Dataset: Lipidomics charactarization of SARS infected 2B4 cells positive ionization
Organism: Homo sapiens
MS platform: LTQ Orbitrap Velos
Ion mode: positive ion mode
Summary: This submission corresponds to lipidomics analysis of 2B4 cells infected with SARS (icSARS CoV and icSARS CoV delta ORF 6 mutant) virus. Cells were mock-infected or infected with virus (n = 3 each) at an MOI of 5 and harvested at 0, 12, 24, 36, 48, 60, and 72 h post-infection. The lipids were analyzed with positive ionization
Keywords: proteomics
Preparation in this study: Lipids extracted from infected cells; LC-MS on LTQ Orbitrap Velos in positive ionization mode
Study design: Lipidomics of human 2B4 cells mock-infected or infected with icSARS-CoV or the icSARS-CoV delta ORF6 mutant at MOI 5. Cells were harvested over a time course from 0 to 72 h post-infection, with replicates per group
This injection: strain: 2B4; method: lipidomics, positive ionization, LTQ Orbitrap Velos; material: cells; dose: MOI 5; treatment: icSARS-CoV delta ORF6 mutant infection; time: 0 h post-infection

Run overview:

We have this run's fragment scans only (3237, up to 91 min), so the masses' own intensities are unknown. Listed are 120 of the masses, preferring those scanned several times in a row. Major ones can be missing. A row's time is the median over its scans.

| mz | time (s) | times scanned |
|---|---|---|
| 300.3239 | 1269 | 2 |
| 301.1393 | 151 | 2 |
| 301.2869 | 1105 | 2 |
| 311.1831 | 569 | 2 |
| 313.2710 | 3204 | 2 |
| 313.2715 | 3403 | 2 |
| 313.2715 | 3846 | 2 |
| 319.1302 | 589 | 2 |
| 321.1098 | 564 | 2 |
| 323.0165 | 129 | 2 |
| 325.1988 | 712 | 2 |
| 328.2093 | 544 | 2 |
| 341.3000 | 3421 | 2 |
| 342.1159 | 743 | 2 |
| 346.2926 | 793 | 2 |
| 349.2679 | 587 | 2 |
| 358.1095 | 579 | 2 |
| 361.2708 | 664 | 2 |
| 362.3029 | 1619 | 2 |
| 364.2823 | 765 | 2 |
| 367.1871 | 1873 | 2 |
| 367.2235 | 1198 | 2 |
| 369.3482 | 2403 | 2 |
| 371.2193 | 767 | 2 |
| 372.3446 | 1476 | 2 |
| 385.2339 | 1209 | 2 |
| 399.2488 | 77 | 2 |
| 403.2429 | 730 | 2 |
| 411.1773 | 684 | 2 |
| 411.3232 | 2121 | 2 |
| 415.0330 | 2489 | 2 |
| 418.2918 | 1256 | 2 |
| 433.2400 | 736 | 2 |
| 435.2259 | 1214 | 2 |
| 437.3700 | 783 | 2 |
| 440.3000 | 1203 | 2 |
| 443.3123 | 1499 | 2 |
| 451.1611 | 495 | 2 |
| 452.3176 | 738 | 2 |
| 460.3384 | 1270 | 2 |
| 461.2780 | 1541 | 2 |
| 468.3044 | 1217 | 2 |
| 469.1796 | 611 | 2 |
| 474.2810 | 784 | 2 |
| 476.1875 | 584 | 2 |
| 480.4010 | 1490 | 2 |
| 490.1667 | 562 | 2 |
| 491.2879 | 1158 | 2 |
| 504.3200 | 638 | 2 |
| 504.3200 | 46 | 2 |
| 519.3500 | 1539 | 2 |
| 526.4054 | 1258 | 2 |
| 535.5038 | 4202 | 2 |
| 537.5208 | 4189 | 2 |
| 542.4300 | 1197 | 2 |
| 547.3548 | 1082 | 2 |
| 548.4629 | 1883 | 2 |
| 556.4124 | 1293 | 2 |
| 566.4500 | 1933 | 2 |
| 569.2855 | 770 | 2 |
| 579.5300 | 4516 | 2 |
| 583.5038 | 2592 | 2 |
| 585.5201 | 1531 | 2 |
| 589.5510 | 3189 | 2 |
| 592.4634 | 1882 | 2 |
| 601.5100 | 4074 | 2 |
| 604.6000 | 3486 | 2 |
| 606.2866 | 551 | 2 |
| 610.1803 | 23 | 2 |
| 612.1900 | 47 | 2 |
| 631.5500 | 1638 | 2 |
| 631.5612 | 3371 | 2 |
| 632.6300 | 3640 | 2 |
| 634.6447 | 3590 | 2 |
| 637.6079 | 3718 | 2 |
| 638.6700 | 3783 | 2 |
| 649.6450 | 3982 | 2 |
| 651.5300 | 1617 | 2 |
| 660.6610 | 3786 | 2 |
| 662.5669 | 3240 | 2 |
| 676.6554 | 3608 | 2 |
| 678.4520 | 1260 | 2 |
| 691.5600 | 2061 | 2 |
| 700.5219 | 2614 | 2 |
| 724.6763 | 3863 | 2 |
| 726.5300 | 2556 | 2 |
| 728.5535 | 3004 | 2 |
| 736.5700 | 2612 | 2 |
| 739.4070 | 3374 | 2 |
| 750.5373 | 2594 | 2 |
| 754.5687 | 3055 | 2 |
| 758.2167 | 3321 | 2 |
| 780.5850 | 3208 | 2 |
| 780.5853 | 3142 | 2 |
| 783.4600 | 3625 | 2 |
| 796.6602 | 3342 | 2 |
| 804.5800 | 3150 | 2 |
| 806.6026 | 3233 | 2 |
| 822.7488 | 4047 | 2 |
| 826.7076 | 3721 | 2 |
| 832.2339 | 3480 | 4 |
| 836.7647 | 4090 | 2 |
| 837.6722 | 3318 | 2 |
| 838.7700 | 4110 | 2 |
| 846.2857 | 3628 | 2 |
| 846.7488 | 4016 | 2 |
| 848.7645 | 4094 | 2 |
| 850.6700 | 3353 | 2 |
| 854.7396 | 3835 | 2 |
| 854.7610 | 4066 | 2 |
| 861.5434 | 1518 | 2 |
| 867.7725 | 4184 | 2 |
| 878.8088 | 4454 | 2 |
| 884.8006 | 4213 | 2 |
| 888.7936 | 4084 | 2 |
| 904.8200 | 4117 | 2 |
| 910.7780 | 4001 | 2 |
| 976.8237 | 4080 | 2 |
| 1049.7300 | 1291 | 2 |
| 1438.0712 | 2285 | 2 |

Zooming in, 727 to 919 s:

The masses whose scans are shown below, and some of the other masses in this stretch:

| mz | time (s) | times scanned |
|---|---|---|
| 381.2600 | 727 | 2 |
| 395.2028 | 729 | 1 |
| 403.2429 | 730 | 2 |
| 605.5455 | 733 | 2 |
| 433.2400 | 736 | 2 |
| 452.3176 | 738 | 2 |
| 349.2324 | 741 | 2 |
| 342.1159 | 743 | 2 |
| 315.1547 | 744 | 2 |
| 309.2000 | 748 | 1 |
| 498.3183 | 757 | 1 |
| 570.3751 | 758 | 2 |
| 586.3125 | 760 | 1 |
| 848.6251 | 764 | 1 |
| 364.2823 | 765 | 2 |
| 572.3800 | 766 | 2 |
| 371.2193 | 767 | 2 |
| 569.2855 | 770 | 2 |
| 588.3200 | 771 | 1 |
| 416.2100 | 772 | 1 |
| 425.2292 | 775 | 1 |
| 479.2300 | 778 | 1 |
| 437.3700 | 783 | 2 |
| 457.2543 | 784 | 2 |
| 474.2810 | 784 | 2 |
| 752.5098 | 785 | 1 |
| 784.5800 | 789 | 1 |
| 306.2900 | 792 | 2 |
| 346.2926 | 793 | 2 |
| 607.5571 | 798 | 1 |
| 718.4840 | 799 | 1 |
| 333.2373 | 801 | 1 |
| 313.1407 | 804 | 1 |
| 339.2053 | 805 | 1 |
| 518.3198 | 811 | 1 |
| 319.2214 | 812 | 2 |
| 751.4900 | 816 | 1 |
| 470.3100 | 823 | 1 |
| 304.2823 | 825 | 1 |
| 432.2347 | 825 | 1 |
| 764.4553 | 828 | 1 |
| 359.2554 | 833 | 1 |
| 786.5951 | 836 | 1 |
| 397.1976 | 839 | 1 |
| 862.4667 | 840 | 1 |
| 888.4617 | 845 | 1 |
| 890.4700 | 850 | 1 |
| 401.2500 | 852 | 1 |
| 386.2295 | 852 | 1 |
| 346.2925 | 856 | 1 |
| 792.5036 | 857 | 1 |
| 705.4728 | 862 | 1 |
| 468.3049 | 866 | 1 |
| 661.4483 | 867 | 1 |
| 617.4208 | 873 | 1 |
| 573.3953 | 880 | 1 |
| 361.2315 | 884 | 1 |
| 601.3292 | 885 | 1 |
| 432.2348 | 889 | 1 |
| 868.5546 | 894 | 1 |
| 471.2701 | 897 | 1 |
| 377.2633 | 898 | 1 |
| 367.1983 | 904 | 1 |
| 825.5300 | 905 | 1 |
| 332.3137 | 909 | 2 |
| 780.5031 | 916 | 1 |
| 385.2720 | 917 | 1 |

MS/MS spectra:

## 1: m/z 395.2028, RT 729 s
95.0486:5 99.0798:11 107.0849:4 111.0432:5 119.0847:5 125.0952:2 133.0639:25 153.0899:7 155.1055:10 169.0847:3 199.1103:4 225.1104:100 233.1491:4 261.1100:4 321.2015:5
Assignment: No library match. Candidate ion formulas, none certain: C21H31O7+ 0.65. The first would be C21H30O7 as [M+H]+. Assuming C21H31O7+: fragments: 261.1100 C15H17O4+, 225.1104 C12H17O4+, 199.1103 C14H15O+, 155.1055 C9H15O2+, 153.0899 C9H13O2+, 133.0639 C9H9O+, 119.0847 C9H11+, 111.0432 C6H7O2+, 99.0798 C6H11O+, 95.0486 C6H7O+.

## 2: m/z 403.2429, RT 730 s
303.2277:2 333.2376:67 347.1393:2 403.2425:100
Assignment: Ion formula probably C22H36NaO5+. Another ion of the same compound would help confirm this.
Annotated peaks:
- 403.2425: C22H36NaO5+ precursor
- 333.2376: C19H34NaO3+ (loss of C3H2O2)

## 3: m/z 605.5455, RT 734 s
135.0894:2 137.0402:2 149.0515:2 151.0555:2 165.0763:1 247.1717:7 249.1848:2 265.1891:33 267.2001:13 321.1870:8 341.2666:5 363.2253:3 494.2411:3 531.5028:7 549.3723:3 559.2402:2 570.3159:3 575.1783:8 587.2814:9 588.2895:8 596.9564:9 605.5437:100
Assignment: The ion is C39H73O4+. A better scan would help confirm this.

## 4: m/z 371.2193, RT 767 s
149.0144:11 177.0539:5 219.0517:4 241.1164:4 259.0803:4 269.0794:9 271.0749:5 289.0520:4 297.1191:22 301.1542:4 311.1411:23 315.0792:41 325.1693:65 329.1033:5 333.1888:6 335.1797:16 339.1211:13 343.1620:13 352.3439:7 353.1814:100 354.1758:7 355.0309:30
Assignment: The ion is C23H31O4+. A better scan would help confirm this. Much of the strong signal is not assigned to this ion.

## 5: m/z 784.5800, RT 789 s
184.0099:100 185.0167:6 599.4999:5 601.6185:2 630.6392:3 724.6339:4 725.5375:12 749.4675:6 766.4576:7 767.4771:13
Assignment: Ion formula probably C44H83NO8P+.

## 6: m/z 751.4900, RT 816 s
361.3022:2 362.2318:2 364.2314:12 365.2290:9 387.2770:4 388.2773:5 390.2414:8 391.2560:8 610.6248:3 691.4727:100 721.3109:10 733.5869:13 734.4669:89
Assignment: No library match. No formula scored well.

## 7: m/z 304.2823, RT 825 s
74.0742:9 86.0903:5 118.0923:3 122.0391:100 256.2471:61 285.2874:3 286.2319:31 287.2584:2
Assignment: Ion formula probably C17H38NO3+. A better scan would help confirm this. Much of the strong signal is not assigned to this ion.

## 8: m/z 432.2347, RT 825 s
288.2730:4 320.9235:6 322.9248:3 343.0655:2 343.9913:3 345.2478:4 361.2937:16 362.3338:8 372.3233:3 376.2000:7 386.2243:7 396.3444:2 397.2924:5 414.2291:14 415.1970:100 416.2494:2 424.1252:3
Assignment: Ion formula probably C24H34NO6+.

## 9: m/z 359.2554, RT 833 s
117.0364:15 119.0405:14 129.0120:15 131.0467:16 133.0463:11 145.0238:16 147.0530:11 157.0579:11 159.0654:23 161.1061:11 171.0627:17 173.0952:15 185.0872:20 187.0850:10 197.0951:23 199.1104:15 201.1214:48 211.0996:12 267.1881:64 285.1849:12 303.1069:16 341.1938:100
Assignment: Ion formula probably C23H35O3+. Much of the strong signal is not assigned to this ion.

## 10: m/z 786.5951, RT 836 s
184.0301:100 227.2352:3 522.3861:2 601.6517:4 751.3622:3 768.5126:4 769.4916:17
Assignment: Ion formula probably C44H85NO8P+. Class: Glycerophospholipids.

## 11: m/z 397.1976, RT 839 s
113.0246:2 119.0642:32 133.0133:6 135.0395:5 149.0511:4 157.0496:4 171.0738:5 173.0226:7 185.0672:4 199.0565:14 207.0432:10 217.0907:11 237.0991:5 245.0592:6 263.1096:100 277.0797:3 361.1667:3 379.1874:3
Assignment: The ion is C24H29O5+. A better scan would help confirm this. Much of the strong signal is not assigned to this ion.

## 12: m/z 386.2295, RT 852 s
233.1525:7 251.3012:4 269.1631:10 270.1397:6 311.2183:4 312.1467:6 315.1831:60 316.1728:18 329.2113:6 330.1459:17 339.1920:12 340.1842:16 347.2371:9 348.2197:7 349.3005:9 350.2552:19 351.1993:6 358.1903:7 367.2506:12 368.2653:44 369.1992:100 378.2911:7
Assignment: Ion formula probably C23H32NO4+. A better scan would help confirm this.

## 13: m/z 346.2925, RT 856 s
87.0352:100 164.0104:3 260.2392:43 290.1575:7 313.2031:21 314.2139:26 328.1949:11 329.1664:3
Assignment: Ion formula probably C19H40NO4+. A better scan would help confirm this. Much of the strong signal is not assigned to this ion.

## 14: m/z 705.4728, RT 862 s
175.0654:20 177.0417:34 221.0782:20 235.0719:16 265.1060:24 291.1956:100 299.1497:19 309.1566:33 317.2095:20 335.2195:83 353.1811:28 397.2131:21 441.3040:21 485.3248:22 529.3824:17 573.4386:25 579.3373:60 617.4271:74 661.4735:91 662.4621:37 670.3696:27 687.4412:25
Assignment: Ion formula probably C37H69O12+. A better scan would help confirm this.

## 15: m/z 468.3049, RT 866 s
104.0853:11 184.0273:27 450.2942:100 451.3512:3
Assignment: The ion is C22H47NO7P+. Class: Glycerophospholipids. A better scan would help confirm this.
Annotated peaks:
- 450.2942: C22H45NO6P+ (loss of H2O)
- 184.0273: C8H9O3P+•

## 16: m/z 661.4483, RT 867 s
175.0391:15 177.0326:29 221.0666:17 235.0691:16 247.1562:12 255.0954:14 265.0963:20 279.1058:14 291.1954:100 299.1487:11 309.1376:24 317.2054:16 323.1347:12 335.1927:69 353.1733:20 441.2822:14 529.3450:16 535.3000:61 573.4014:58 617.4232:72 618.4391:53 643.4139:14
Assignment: Ion formula probably C35H65O11+. A better scan would help confirm this.

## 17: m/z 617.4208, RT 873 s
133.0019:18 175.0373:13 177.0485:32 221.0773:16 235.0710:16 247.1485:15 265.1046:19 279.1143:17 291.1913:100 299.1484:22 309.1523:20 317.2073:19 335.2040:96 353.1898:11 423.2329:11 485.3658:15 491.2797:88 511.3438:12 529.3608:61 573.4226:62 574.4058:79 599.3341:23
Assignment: The ion is C33H61O10+. A better scan would help confirm this.

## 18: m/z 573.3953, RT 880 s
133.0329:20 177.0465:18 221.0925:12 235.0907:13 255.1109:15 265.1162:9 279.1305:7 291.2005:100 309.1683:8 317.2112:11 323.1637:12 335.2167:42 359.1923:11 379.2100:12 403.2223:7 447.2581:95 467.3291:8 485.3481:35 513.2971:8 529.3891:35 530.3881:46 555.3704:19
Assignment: Ion formula probably C31H57O9+. A better scan would help confirm this. Much of the strong signal is not assigned to this ion.

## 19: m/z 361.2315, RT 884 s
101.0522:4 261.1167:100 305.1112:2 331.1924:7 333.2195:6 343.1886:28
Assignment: Ion formula probably C20H34NaO4+. Another ion of the same compound would help confirm this. Much of the strong signal is not assigned to this ion.

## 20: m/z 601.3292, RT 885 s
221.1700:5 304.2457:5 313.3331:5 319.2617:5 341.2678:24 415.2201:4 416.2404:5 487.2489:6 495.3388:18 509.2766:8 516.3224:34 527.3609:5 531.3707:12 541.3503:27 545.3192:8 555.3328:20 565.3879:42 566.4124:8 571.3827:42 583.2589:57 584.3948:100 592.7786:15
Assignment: Ion formula probably C27H54O12P+. A better scan would help confirm this. Much of the strong signal is not assigned to this ion.

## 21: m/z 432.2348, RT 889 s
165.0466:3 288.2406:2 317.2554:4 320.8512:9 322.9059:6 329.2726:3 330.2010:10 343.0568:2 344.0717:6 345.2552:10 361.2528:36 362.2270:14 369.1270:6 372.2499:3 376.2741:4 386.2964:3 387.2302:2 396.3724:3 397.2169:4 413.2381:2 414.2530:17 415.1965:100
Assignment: Ion formula probably C24H34NO6+.

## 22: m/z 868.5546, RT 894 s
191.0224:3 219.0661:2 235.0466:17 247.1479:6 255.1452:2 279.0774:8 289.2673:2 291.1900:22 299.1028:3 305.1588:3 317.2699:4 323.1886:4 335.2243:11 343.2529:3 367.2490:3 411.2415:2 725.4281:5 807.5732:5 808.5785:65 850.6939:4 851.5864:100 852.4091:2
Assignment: Ion formula probably C43H82NO16+. A better scan would help confirm this. Much of the strong signal is not assigned to this ion.

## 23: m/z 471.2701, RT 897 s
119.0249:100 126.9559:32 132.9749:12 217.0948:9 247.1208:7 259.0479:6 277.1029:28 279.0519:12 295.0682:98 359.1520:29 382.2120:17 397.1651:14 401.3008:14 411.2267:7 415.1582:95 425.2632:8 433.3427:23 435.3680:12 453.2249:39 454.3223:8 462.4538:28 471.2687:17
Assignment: Ion formula probably C28H39O6+. A better scan would help confirm this. Much of the strong signal is not assigned to this ion.

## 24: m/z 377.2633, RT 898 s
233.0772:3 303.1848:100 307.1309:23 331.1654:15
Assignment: Ion formula probably C21H38NaO4+. A better scan would help confirm this. Much of the strong signal is not assigned to this ion.

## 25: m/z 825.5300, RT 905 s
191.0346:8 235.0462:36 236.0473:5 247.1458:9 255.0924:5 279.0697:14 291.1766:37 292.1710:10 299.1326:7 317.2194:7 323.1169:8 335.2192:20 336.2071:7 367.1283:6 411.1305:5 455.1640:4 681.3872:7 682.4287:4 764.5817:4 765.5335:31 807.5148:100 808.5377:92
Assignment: Ion formula probably C41H78NO15+. What was isolated is the M+1 isotope of that ion.

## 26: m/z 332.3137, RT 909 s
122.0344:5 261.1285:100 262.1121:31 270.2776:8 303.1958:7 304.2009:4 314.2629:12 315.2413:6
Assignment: The ion is C19H42NO3+. A better scan would help confirm this. Much of the strong signal is not assigned to this ion.

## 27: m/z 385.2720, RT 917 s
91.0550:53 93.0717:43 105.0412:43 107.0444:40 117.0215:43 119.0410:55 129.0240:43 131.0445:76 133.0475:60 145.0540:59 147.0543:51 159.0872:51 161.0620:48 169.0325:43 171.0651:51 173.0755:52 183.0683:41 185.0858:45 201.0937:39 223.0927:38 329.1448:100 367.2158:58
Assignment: Ion formula probably C25H37O3+. A better scan would help confirm this. Much of the strong signal is not assigned to this ion.

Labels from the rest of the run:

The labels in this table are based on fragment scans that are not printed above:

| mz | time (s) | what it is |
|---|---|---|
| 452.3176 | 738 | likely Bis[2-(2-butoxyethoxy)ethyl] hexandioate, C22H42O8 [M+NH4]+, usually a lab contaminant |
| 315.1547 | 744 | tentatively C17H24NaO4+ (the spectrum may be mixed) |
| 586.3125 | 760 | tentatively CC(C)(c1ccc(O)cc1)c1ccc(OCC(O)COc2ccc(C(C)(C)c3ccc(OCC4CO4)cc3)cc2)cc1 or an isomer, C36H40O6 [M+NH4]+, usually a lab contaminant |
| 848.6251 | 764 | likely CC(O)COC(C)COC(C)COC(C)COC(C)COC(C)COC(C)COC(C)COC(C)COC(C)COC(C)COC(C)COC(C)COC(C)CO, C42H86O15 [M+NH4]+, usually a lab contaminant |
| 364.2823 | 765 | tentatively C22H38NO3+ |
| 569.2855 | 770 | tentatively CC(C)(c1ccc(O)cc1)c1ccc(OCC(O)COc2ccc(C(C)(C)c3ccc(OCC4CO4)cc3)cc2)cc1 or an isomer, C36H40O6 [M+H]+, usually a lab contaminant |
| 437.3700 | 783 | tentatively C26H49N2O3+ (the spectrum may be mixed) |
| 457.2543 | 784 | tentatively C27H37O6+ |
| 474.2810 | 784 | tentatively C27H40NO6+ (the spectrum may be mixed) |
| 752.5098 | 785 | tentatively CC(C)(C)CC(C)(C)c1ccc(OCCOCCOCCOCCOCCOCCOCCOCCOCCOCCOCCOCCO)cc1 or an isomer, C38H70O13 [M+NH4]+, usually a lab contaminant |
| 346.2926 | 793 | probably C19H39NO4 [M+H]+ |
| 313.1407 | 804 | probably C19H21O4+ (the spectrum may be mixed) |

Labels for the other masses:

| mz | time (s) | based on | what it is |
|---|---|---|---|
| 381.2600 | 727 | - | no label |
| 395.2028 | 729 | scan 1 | no label |
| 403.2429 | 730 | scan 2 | tentatively C22H36NaO5+ |
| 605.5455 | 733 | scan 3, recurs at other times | probably C39H73O4+ (perhaps background, or a peak's tail) |
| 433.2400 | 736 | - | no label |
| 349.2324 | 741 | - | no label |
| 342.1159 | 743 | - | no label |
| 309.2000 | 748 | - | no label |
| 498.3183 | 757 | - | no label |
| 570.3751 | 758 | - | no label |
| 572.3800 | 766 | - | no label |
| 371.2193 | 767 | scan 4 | probably C23H31O4+ (the spectrum may be mixed) |
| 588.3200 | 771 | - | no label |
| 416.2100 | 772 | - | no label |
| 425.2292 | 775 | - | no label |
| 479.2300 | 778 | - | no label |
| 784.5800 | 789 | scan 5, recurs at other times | tentatively C44H83NO8P+ (perhaps background, or a peak's tail) |
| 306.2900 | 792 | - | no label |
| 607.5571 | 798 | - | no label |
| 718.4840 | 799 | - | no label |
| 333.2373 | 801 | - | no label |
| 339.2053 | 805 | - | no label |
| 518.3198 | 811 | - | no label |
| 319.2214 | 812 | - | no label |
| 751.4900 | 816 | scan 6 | no label |
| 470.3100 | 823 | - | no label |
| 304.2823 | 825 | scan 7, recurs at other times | tentatively C17H38NO3+ (the spectrum may be mixed) (perhaps background, or a peak's tail) |
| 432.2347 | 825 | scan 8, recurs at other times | tentatively C24H34NO6+ (perhaps background, or a peak's tail) |
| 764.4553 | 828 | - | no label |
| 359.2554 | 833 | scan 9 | tentatively C23H35O3+ (the spectrum may be mixed) |
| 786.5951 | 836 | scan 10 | tentatively C44H85NO8P+ |
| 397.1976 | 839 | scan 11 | probably C24H29O5+ (the spectrum may be mixed) |
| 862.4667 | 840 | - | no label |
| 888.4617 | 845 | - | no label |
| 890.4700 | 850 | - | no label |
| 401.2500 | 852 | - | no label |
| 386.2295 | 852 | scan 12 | tentatively C23H32NO4+ |
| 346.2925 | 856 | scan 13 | tentatively C19H40NO4+ (the spectrum may be mixed) |
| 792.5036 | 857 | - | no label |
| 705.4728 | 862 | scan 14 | tentatively C37H69O12+ |
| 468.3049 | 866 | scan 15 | probably C22H47NO7P+ |
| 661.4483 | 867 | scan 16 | tentatively C35H65O11+ |
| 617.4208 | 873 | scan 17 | probably C33H61O10+ |
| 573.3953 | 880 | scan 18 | tentatively C31H57O9+ (the spectrum may be mixed) |
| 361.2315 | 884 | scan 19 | tentatively C20H34NaO4+ (the spectrum may be mixed) |
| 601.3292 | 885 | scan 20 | tentatively C27H54O12P+ (the spectrum may be mixed) |
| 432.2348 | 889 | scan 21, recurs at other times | tentatively C24H34NO6+ (perhaps background, or a peak's tail) |
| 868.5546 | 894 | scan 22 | tentatively C43H82NO16+ (the spectrum may be mixed) |
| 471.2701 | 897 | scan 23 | tentatively C28H39O6+ (the spectrum may be mixed) |
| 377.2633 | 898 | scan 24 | tentatively C21H38NaO4+ (the spectrum may be mixed) |
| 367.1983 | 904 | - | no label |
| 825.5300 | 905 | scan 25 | perhaps an isotope peak of C41H78NO15+ |
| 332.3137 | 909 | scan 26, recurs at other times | probably C19H42NO3+ (the spectrum may be mixed) (perhaps background, or a peak's tail) |
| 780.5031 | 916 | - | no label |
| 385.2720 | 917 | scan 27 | tentatively C25H37O3+ (the spectrum may be mixed) |